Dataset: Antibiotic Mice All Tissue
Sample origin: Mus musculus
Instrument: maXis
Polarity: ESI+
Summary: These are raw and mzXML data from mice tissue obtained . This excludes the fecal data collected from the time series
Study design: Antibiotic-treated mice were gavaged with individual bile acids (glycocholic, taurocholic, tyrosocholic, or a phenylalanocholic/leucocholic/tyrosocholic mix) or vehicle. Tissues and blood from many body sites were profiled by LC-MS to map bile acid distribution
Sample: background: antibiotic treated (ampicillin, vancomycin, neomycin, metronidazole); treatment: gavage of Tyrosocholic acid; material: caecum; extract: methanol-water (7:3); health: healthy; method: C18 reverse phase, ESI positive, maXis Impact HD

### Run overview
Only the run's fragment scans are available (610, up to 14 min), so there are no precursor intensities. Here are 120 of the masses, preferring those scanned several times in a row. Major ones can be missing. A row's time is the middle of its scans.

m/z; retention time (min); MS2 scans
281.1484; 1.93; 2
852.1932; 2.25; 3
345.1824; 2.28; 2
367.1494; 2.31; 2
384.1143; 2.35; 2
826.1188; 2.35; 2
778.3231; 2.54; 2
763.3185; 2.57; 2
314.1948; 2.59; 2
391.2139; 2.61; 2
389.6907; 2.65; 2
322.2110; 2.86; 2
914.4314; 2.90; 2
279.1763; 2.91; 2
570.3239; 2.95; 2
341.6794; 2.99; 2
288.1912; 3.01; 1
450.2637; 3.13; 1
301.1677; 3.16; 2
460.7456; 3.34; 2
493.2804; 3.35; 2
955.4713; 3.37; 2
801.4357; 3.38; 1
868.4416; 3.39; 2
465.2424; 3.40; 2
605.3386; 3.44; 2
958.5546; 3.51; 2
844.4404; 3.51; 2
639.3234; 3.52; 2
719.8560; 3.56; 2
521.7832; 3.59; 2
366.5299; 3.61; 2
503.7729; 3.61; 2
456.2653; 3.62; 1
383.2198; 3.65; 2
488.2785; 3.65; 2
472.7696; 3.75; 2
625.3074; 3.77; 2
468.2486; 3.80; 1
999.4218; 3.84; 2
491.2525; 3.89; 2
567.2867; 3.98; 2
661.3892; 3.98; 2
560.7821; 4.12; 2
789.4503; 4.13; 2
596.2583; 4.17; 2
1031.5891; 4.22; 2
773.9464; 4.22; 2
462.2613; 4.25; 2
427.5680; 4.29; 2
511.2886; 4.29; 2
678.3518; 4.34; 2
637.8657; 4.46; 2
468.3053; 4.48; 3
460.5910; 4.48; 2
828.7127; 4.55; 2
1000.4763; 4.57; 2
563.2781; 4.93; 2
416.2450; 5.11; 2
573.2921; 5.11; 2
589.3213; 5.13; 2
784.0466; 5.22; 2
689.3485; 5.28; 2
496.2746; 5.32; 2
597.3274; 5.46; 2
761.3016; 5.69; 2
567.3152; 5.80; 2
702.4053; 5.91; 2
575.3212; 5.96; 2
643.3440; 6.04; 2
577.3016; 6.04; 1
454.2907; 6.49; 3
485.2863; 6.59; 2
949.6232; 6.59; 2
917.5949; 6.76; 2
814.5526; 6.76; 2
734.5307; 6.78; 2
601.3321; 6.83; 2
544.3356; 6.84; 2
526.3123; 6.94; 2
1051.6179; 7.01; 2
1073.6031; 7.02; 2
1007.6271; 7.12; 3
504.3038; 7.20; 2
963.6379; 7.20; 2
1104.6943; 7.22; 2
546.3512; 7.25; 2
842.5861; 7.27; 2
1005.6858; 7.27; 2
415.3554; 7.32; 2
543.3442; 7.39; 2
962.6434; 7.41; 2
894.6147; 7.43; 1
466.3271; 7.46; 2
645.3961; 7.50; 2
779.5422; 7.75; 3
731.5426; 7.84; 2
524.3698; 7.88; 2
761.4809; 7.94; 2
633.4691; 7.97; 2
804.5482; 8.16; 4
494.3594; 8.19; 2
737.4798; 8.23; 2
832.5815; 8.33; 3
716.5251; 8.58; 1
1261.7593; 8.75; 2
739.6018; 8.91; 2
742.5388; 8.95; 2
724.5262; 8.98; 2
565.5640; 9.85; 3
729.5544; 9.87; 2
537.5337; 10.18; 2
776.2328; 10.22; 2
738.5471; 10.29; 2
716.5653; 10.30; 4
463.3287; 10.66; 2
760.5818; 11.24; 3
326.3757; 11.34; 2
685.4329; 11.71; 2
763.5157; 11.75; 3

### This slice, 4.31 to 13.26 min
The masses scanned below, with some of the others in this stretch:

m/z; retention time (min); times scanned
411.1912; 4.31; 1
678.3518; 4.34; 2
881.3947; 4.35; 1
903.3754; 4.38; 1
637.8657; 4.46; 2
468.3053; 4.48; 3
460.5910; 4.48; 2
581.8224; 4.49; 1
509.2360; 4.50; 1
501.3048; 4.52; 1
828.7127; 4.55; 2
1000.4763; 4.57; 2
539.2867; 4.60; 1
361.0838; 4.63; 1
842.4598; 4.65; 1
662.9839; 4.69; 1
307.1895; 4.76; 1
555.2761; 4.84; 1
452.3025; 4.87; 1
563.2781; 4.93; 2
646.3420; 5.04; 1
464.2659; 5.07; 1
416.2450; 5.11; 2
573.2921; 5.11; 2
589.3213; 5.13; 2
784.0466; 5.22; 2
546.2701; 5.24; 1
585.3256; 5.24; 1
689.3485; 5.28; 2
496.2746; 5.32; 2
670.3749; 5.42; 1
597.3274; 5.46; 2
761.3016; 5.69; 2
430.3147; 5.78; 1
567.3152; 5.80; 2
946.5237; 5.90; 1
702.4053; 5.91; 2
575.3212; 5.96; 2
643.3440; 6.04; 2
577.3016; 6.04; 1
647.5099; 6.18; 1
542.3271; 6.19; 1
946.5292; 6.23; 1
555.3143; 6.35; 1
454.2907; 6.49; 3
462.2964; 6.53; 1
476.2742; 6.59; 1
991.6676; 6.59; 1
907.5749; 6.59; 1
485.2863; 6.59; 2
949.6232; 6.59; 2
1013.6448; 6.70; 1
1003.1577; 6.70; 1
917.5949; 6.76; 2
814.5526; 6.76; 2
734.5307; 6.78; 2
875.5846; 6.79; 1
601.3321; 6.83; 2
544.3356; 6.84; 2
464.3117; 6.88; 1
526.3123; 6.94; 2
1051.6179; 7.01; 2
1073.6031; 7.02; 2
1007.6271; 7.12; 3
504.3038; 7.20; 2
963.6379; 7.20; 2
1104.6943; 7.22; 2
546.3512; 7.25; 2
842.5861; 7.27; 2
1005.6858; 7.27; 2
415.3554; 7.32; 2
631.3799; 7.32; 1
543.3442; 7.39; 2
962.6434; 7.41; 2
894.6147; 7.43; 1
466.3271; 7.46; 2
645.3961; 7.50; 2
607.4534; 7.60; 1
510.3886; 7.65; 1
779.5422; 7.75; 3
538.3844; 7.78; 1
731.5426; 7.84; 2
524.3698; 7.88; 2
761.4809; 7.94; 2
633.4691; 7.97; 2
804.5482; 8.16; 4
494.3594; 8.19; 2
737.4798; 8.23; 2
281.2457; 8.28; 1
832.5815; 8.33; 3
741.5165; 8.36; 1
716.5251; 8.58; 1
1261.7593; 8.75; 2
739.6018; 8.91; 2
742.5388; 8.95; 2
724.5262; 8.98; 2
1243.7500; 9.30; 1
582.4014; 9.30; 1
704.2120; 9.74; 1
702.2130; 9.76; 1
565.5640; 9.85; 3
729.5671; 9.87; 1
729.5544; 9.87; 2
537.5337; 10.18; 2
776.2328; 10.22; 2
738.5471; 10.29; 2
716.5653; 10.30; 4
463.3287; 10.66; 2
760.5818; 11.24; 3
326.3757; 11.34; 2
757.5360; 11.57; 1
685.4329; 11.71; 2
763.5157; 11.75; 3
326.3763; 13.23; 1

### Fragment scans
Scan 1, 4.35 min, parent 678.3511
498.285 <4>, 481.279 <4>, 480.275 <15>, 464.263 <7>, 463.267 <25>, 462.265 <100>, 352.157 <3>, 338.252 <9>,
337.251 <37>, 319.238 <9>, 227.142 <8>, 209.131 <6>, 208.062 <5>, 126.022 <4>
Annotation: Ion C32H56NO12S+, likely [M+H]+ of C32H55NO12S; structure open. Confidence 0.95. Class: Steroids and steroid derivatives.
Assigned peaks: 126.022: C2H8NO3S+ | 208.062: C7H14NO4S+ | 209.131: C16H17+ | 227.142: C16H19O+ | 337.251: C24H33O+ | 464.263: C25H38NO7+
Ranked candidates for C32H55NO12S [M+H]+: CC(CCC(=O)NCCS(=O)(=O)O)C1CCC2C3C(O)CC4CC(OC5OC(CO)C(O)C(O)C5O)CCC4(C)C3CC(O)C12C, p=0.43 | other, p=0.57

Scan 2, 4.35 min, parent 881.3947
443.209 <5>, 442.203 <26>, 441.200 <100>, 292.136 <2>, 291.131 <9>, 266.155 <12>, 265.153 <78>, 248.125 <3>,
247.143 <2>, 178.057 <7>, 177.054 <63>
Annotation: Ion formula C48H57N4O12+; adduct and structure open. Confidence 0.97.
Assigned peaks: 177.054: C10H9O3+ | 265.153: C14H21N2O3+ | 291.131: C15H19N2O4+ | 441.200: C24H29N2O6+

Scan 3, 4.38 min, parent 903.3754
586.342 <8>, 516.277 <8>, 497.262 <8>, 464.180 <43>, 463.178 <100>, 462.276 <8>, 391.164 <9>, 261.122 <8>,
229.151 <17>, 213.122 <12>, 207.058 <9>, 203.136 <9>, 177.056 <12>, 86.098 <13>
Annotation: [2M+Na]+ of C24H28N2O6; best candidate, uncertain: Diferuloyl putrescine, COc1cc(C=CC(=O)NCCCCNC(=O)C=Cc2ccc(O)c(OC)c2)ccc1O. This ion alone may not settle the call. Confidence 0.50.
Assigned peaks: 177.056: C13H7N+• | 207.058: C4H12N2NaO6+ | 213.122: C10H17N2O3+ | 229.151: C9H22N2NaO3+ | 261.122: C14H17N2O3+

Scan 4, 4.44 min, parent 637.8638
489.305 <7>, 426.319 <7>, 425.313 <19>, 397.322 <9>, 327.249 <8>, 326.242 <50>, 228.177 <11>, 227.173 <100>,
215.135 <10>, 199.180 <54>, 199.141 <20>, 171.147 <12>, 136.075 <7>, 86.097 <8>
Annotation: Fragments with one fitting formula: 86.097 C5H12N+.

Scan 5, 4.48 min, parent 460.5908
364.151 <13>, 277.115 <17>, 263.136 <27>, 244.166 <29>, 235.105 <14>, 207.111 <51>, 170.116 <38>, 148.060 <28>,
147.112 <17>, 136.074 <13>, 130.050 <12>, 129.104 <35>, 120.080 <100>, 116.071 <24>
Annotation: Fragments with one fitting formula: 147.112 C6H15N2O2+, 130.050 C5H8NO3+, 116.071 C5H10NO2+.

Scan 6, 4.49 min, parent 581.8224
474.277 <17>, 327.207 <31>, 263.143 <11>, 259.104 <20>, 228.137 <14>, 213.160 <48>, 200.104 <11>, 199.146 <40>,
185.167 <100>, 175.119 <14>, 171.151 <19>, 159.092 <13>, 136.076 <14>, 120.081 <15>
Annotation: Fragments with one fitting formula: 136.076 C8H10NO+.

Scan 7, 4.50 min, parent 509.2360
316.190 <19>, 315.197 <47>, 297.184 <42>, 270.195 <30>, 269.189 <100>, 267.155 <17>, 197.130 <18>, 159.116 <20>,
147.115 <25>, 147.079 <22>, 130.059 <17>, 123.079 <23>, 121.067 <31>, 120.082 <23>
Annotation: Fragments with one fitting formula: 159.116 C12H15+.

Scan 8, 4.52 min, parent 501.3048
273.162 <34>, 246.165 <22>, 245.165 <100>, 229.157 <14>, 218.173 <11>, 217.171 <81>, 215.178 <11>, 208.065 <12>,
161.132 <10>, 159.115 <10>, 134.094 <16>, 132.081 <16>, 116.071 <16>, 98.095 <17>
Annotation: Fragments with one fitting formula: 161.132 C12H17+, 132.081 C9H10N+, 116.071 C5H10NO2+.

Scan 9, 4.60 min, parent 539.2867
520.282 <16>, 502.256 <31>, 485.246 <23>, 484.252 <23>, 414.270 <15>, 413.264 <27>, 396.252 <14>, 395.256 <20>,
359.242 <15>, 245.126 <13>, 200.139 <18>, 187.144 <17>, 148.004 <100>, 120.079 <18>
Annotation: Unknown.

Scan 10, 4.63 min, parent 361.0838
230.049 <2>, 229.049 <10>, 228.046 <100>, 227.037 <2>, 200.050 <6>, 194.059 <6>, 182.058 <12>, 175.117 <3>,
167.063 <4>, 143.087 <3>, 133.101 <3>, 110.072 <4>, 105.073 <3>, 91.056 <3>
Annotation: Ion C17H17N2O5S+, likely [M+H]+ of C17H16N2O5S; structure open. Confidence 0.76.
Assigned peaks: 194.059: C13H8NO+ | 228.046: C13H10NOS+

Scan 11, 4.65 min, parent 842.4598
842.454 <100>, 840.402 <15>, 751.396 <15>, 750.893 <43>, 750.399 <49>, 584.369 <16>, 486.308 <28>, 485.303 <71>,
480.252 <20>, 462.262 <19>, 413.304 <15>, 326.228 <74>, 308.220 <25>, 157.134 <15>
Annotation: Precursor loses C3H9NO2 to 751.396.

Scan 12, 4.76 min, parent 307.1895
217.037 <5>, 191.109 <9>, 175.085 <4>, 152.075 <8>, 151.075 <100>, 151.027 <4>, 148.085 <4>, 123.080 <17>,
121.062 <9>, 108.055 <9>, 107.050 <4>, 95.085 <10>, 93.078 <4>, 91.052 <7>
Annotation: Fragments with one fitting formula: 108.055 C5H6N3+, 95.085 C7H11+.

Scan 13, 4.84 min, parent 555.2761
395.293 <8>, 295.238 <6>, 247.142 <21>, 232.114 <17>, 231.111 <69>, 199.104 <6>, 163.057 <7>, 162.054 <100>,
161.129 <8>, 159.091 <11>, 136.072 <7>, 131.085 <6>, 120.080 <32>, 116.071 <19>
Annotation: Ion C29H39N4O7+, likely [M+H]+ of C29H38N4O7; structure open. Confidence 0.82.
Assigned peaks: 116.071: C5H10NO2+ | 131.085: C10H11+ | 136.072: C3H10N3O3+ | 159.091: C10H11N2+ | 162.054: C9H8NO2+ | 295.238: C17H31N2O2+ | 395.293: C27H39O2+
Ranked candidates for C29H38N4O7 [M+H]+: CC(C)CC(N)C(=O)NC(C(=O)NC(Cc1ccccc1)C(=O)N1CCCC1C(=O)O)C(O)c1ccc(O)cc1 (in silico), p=0.14 | CC(C)CC(NC(=O)C(N)C(O)c1ccc(O)cc1)C(=O)NC(Cc1ccccc1)C(=O)N1CCCC1C(=O)O (in silico), p=0.03 | other, p=0.83

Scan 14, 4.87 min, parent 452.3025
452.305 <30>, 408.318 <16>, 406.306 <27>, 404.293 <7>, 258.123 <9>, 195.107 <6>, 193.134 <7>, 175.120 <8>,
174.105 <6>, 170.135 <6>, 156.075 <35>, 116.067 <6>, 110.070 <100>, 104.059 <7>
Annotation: Fragments with one fitting formula: 110.070 C5H8N3+. Possible markers: 110.070 (histidine immonium).

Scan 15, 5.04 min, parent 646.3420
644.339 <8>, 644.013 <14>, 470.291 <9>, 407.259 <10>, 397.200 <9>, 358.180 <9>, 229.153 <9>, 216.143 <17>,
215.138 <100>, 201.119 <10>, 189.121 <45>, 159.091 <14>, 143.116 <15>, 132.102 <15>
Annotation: Fragments with one fitting formula: 159.091 C10H11N2+.

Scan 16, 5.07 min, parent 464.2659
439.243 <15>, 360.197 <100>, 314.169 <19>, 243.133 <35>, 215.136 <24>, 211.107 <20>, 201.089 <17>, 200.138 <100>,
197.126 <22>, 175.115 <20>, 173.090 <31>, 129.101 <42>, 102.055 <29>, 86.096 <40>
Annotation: Fragments with one fitting formula: 102.055 C4H8NO2+, 86.096 C5H12N+. Possible markers: 86.096 (leucine or isoleucine immonium).

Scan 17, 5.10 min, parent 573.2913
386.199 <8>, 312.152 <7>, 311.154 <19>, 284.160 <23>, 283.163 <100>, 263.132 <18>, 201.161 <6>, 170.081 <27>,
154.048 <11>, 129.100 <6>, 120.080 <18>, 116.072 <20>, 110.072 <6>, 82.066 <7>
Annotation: Fragments with one fitting formula: 170.081 C8H12NO3+, 82.066 C5H8N+.

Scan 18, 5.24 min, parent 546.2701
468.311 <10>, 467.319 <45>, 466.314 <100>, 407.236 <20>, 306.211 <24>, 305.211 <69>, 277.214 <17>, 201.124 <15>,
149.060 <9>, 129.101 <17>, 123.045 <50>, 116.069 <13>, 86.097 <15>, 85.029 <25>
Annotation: Ion C26H44NO9S+, likely [M+H]+ of C26H43NO9S; structure open. Confidence 0.89.
Assigned peaks: 85.029: C4H5O2+ | 116.069: C5H10NO2+ | 149.060: C9H9O2+ | 277.214: C18H29O2+ | 305.211: C19H29O3+ | 306.211: C15H32NO3S+ | 466.314: C26H44NO6+
Ranked candidates for C26H43NO9S [M+H]+: C[N+](C)(C)CC(CC(=O)[O-])OC(=O)CCCCCCCCCCCCc1cc(O)cc(OS(=O)(=O)O)c1 (in silico), p=0.22 | other, p=0.78

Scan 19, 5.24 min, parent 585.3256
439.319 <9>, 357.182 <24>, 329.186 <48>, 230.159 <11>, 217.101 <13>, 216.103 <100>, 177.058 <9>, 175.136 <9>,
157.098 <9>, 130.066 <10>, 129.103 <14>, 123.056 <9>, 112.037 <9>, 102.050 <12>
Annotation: Fragments with one fitting formula: 129.103 C6H13N2O+.

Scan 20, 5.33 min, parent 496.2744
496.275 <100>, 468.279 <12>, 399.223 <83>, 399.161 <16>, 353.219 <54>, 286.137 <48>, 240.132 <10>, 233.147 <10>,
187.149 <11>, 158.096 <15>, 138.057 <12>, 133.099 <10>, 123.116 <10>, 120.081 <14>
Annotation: Precursor loses CO to 468.279. Fragments with one fitting formula: 158.096 C11H12N+, 123.116 C9H15+.

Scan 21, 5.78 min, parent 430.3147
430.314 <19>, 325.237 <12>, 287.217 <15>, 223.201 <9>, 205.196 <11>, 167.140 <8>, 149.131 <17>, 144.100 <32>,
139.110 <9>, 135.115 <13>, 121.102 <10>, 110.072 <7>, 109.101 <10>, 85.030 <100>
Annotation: acylcarnitine; CAR 16:1;O2; C23H43NO6; [M+H]+.
Assigned peaks: 109.101: C8H13+ | 149.131: C11H17+ | 325.237: C19H33O4+ | 430.314: C23H44NO6+ (precursor)

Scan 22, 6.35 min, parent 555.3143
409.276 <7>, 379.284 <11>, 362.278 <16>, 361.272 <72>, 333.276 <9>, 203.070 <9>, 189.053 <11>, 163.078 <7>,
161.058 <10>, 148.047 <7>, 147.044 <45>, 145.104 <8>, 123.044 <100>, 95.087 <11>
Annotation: Ion C29H47O10+, likely [M+H]+ of C29H46O10; structure open. Confidence 0.90.
Assigned peaks: 123.044: C7H7O2+ | 147.044: C9H7O2+ | 161.058: C10H9O2+ | 189.053: C11H9O3+ | 203.070: C12H11O3+ | 333.276: C22H37O2+ | 361.272: C23H37O3+ | 379.284: C23H39O4+

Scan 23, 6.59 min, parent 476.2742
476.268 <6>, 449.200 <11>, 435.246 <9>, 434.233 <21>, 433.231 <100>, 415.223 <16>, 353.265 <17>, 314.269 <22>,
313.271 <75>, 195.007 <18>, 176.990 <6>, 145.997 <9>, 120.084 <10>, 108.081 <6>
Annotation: A weak lead: LPE 16:0, C21H44NO7P, [M+Na]+. Confidence 0.58.
Assigned peaks: 108.081: C7H10N+ | 145.997: C2H6NNaO3P+ | 314.269: C18H36NO3+ | 353.265: C19H38NaO4+ | 415.223: C19H37NaO6P+ | 433.231: C19H39NaO7P+ | 435.246: C19H41NaO7P+ | 476.268: C21H44NNaO7P+ (precursor)

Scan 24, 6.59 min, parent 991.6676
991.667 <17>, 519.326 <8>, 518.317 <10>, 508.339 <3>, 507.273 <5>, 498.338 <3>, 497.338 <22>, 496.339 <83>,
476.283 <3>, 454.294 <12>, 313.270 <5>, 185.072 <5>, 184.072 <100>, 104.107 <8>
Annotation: Ion formula C48H101N2O14P2+; adduct and structure open. Confidence 0.98.
Assigned peaks: 104.107: C5H14NO+ | 991.667: C48H101N2O14P2+ (precursor)

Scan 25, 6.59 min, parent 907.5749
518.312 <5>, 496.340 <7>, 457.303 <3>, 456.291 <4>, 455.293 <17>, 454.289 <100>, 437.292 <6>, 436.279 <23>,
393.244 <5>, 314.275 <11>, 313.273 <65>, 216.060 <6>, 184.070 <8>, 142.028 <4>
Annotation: Appears at about the same time as scan 23, and together they fit one molecule, C21H44NO7P, as [M+Na]+ there and [2M+H]+ here. The ion is then C42H89N2O14P2+.
Assigned peaks: 313.273: C19H37O3+ | 436.279: C21H43NO6P+

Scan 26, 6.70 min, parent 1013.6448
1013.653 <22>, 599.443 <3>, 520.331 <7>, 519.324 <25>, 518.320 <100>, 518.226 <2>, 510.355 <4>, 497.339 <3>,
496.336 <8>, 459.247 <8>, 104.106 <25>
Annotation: Ion formula C48H100N2NaO14P2+; adduct and structure open. Confidence 0.99. Class: Glycerophospholipids.
Assigned peaks: 104.106: C5H14NO+ | 1013.653: C48H100N2NaO14P2+ (precursor)

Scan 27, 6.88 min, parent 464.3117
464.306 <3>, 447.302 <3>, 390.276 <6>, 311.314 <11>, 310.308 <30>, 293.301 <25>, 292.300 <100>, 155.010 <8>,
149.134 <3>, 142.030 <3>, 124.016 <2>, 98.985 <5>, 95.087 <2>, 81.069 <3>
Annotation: Ion C23H47NO6P+, likely [M+H]+ of C23H46NO6P; structure open. Confidence 0.97.
Assigned peaks: 98.985: H4O4P+ | 155.010: C3H8O5P+ | 292.300: C20H38N+ | 310.308: C20H40NO+ | 390.276: C20H41NO4P+
Ranked candidates for C23H46NO6P [M+H]+: CCCCCC=CCC=CCCCCCCCCNCCOP(=O)(O)OCC(O)CO (in silico), p=0.14 | other, p=0.86

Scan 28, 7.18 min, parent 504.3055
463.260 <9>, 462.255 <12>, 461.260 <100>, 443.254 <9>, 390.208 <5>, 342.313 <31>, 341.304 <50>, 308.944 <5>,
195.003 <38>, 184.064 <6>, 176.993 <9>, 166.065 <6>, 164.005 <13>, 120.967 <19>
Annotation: Level 3: C23H48NO7P | [M+Na]+ | LPE 18:0 or isomer. The spectrum gives chain length, not branching or attachment site. Belongs to lysophosphatidylethanolamine.
Assigned peaks: 195.003: C3H9NaO6P+ | 341.304: C21H41O3+ | 443.254: C21H41NaO6P+ | 461.260: C21H43NaO7P+

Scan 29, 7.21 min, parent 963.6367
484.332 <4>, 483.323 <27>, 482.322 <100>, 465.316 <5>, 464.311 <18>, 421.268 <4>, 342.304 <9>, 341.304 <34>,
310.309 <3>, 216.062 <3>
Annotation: Elutes with scan 28, and the two masses fit one molecule, C23H48NO7P, as [M+Na]+ there and [2M+H]+ here. So this ion is probably C46H97N2O14P2+.
Assigned peaks: 341.304: C21H41O3+ | 464.311: C23H47NO6P+ | 482.322: C23H49NO7P+

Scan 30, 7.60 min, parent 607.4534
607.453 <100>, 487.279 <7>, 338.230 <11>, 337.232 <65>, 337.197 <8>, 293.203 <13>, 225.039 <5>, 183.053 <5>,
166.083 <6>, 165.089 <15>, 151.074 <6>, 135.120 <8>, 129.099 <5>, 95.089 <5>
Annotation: Best ion formula, uncertain: C34H64NaO7+.

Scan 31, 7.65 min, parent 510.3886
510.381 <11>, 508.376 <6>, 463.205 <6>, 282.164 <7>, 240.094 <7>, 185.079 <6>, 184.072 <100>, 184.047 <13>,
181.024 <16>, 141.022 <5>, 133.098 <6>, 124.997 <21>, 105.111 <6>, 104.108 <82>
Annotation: Best ion formula, uncertain: C26H57NO6P+. This scan alone may not settle the call.

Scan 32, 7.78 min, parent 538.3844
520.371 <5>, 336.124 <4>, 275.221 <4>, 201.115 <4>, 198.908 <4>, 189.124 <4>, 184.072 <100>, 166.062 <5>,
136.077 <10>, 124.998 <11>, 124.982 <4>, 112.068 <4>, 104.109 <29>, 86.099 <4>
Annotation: Likely the lipid LPC 19:0 (C27H56NO7P, [M+H]+). This scan alone may not settle the call. Confidence 0.78.
Assigned peaks: 166.062: C5H13NO3P+ | 184.072: C5H15NO4P+ | 275.221: C15H31O4+

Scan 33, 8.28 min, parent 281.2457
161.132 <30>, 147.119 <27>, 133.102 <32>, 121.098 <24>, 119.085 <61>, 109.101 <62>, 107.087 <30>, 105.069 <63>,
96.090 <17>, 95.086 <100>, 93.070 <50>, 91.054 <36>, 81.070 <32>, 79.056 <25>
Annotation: A weak lead: FA 18:2, C18H32O2, [M+H]+. Confidence 0.55.
Assigned peaks: 81.070: C6H9+ | 91.054: C7H7+ | 93.070: C7H9+ | 95.086: C7H11+ | 105.069: C8H9+ | 109.101: C8H13+ | 119.085: C9H11+ | 133.102: C10H13+

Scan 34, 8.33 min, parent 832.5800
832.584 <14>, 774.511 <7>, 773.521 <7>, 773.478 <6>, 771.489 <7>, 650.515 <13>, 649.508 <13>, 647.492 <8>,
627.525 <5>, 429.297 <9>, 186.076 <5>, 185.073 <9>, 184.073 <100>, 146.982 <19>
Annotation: Best ion formula, uncertain: C46H84NNaO8P+. Confidence 0.61. Class: Glycerophospholipids.
Assigned peaks: 146.982: C2H5NaO4P+ | 832.584: C46H84NNaO8P+ (precursor)

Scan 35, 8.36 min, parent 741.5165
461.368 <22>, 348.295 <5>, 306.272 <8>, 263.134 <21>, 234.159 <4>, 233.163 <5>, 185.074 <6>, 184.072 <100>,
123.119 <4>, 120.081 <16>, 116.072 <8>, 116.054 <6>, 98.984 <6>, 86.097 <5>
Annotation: Best ion formula, uncertain: C40H74N2O8P+. Confidence 0.74.
Assigned peaks: 86.097: C5H12N+ | 98.984: H4O4P+ | 184.072: C5H15NO4P+ | 233.163: C14H21N2O+

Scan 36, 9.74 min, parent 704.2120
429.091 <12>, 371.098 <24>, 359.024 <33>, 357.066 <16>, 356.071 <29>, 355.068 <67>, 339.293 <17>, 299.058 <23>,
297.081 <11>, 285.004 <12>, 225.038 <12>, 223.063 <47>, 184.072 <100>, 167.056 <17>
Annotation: Likely siloxane background ion. Confidence 0.95.

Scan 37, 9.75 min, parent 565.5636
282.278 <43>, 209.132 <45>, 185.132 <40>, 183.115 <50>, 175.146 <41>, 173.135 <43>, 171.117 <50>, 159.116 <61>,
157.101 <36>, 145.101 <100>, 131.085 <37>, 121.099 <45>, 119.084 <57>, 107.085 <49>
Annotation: Ion formula C36H73N2O2+; adduct and structure open. This scan alone may not settle the call.

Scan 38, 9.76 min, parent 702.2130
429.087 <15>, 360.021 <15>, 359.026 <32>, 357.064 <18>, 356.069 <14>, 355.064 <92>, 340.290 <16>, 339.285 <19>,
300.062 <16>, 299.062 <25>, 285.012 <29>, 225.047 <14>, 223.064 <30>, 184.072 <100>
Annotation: Likely siloxane background ion. Confidence 0.95.

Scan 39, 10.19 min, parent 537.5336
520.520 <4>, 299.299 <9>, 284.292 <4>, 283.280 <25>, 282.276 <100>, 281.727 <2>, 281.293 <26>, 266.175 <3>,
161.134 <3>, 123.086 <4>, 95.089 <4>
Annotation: Ion formula C34H69N2O2+; adduct and structure open. This scan alone may not settle the call. Much of the strong signal is not assigned to this ion.

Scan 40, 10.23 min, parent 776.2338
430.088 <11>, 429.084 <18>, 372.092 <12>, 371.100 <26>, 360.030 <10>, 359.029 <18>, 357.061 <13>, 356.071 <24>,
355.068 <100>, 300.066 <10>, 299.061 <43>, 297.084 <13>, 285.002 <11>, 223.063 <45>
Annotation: Likely siloxane background ion. Confidence 0.95.

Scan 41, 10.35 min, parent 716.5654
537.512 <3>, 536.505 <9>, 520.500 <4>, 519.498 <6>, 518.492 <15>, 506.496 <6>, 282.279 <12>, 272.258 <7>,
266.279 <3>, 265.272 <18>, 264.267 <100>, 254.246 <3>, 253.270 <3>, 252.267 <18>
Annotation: Likely the lipid HexCer 34:1;O3 (C40H77NO9, [M+H]+). Confidence 0.72.
Assigned peaks: 252.267: C17H34N+ | 264.267: C18H34N+ | 272.258: C16H34NO2+ | 282.279: C18H36NO+ | 518.492: C34H64NO2+ | 536.505: C34H66NO3+

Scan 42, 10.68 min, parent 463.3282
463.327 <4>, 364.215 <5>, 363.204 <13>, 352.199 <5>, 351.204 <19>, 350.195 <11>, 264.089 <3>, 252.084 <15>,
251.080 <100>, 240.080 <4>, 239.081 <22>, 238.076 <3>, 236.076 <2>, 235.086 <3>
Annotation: Tentatively 1,4-bis(octylamino)anthracene-9,10-dione, CCCCCCCCNc1ccc(NCCCCCCCC)c2c1C(=O)c1ccccc1C2=O or a related isomer (C30H42N2O2, [M+H]+). Confidence 0.52. Class: Anthracenes.
Assigned peaks: 239.081: C14H11N2O2+ | 240.080: C18H10N+ | 251.080: C15H11N2O2+ | 351.204: C22H27N2O2+ | 363.204: C23H27N2O2+ | 463.327: C30H43N2O2+ (precursor)
Ranked candidates for C30H42N2O2 [M+H]+: 1,4-bis(octylamino)anthracene-9,10-dione, CCCCCCCCNc1ccc(NCCCCCCCC)c2c1C(=O)c1ccccc1C2=O, p=0.26 | 1,4-bis(2-ethylhexylamino)anthracene-9,10-dione, CCCCC(CC)CNc1ccc(NCC(CC)CCCC)c2c1C(=O)c1ccccc1C2=O, p=0.26 | other, p=0.48

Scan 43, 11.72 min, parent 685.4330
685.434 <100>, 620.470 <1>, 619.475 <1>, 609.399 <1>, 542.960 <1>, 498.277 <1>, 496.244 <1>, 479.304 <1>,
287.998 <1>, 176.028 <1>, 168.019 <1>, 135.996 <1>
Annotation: Best ion formula, uncertain: C42H63NaO4P+. This ion alone may not settle the call.

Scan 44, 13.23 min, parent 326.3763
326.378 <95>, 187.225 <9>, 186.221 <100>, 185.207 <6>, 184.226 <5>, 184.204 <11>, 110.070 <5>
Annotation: Tentatively Didecyl-dimethylammonium, CCCCCCCCCC[N+](C)(C)CCCCCCCCCC or a related isomer (C22H48N, [M]+). Confidence 0.50. Class: Organonitrogen compounds.
Assigned peaks: 184.204: C12H26N+ | 186.221: C12H28N+ | 326.378: C22H48N+ (precursor)

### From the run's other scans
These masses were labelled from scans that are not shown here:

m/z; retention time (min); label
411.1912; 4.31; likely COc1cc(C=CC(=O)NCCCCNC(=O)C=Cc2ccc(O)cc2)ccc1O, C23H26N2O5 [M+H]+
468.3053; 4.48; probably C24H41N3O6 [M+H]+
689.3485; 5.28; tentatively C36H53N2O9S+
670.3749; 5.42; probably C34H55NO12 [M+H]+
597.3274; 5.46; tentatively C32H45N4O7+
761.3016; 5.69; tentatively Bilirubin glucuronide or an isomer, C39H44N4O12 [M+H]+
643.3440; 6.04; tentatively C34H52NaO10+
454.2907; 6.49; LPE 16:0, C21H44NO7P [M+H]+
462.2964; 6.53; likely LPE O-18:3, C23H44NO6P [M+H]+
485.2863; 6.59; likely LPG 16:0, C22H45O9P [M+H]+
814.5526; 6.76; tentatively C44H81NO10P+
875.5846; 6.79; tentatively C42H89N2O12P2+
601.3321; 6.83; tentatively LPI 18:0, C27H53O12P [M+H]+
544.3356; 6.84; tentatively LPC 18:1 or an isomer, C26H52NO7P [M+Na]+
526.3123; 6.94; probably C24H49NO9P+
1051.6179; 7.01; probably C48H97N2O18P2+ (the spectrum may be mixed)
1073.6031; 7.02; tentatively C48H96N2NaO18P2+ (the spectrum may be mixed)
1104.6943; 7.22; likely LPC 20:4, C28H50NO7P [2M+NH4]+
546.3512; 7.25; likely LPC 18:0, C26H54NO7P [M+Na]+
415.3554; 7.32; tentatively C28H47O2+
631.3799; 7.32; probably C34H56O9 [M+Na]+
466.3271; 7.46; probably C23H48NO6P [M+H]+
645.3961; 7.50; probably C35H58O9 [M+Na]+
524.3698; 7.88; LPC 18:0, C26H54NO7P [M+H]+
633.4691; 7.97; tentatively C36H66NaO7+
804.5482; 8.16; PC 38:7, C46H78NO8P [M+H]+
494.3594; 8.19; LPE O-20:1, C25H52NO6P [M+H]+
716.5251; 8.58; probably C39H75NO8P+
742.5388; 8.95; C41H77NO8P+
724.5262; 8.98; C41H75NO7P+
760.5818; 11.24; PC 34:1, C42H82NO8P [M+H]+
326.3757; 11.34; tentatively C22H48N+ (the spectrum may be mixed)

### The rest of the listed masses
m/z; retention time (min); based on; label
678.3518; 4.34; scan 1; probably C32H55NO12S [M+H]+
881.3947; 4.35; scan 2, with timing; probably [2M+H]+ of the molecule that gives 903.3754 (tentatively Diferuloyl putrescine)
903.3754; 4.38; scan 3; tentatively Diferuloyl putrescine, C24H28N2O6 [2M+Na]+
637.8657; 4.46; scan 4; no label
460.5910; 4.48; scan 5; no label
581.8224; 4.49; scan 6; no label
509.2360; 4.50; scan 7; no label
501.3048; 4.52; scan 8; no label
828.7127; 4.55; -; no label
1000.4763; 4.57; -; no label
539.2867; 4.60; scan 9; no label
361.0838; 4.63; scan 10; probably C17H16N2O5S [M+H]+
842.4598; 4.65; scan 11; no label
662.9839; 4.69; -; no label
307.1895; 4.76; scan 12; no label
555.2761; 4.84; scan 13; probably C29H38N4O7 [M+H]+
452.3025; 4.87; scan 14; no label
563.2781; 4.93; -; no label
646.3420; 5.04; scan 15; no label
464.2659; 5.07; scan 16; no label
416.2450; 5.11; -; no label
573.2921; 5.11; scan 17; no label
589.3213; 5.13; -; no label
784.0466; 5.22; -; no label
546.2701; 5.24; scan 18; probably C26H43NO9S [M+H]+
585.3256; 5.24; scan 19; no label
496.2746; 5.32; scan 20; no label
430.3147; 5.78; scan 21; CAR 16:1;O2, C23H43NO6 [M+H]+
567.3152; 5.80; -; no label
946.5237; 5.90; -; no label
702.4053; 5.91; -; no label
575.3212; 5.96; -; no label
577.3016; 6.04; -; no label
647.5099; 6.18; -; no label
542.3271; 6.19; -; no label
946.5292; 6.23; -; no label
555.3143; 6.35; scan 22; probably C29H46O10 [M+H]+
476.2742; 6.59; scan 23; tentatively LPE 16:0, C21H44NO7P [M+Na]+
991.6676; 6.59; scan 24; C48H101N2O14P2+
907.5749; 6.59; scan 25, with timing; probably [2M+H]+ of the molecule that gives 476.2742 (tentatively LPE 16:0)
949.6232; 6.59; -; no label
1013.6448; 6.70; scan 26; C48H100N2NaO14P2+
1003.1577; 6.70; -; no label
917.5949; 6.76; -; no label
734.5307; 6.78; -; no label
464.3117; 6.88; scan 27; probably C23H46NO6P [M+H]+
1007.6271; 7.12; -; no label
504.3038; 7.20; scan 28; tentatively LPE 18:0 or an isomer, C23H48NO7P [M+Na]+
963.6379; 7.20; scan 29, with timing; probably [2M+H]+ of the molecule that gives 504.3038 (tentatively LPE 18:0 or an isomer)
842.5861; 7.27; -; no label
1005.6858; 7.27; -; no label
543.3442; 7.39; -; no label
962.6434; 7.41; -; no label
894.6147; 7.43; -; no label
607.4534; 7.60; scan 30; tentatively C34H64NaO7+
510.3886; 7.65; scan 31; tentatively C26H57NO6P+
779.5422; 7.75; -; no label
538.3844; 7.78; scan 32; likely LPC 19:0, C27H56NO7P [M+H]+
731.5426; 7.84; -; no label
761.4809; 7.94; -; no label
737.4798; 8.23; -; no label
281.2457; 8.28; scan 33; tentatively FA 18:2, C18H32O2 [M+H]+
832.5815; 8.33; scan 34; tentatively C46H84NNaO8P+
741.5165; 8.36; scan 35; tentatively C40H74N2O8P+
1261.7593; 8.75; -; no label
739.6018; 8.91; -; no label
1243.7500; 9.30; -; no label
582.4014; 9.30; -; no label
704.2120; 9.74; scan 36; probably a siloxane background ion
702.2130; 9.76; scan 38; probably a siloxane background ion
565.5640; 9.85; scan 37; probably C36H73N2O2+
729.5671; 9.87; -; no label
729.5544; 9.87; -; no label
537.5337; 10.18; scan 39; probably C34H69N2O2+ (the spectrum may be mixed)
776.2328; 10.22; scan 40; probably a siloxane background ion
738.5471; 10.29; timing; probably [M+Na]+ of the molecule that gives 716.5653 (likely HexCer 34:1;O3)
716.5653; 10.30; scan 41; likely HexCer 34:1;O3, C40H77NO9 [M+H]+
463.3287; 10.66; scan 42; tentatively 1,4-bis(octylamino)anthracene-9,10-dione or an isomer, C30H42N2O2 [M+H]+, usually a lab contaminant
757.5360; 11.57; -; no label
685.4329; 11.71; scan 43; tentatively C42H63NaO4P+
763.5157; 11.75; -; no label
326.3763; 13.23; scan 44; tentatively Didecyl-dimethylammonium or an isomer, C22H48N [M]+, usually a lab contaminant

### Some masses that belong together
- At 4.38 min, 2 masses probably come from one molecule, tentatively Diferuloyl putrescine (C24H28N2O6): 903.3754 [2M+Na]+ and 881.3947 [2M+H]+.
- At 6.59 min, 2 masses probably come from one molecule, tentatively LPE 16:0 (C21H44NO7P): 476.2742 [M+Na]+ and 907.5749 [2M+H]+.
- At 7.20 min, 2 masses probably come from one molecule, tentatively LPE 18:0 or an isomer (C23H48NO7P): 504.3038 [M+Na]+ and 963.6379 [2M+H]+.
- At 10.30 min, 2 masses probably come from one molecule, likely HexCer 34:1;O3 (C40H77NO9): 716.5653 [M+H]+ and 738.5471 [M+Na]+.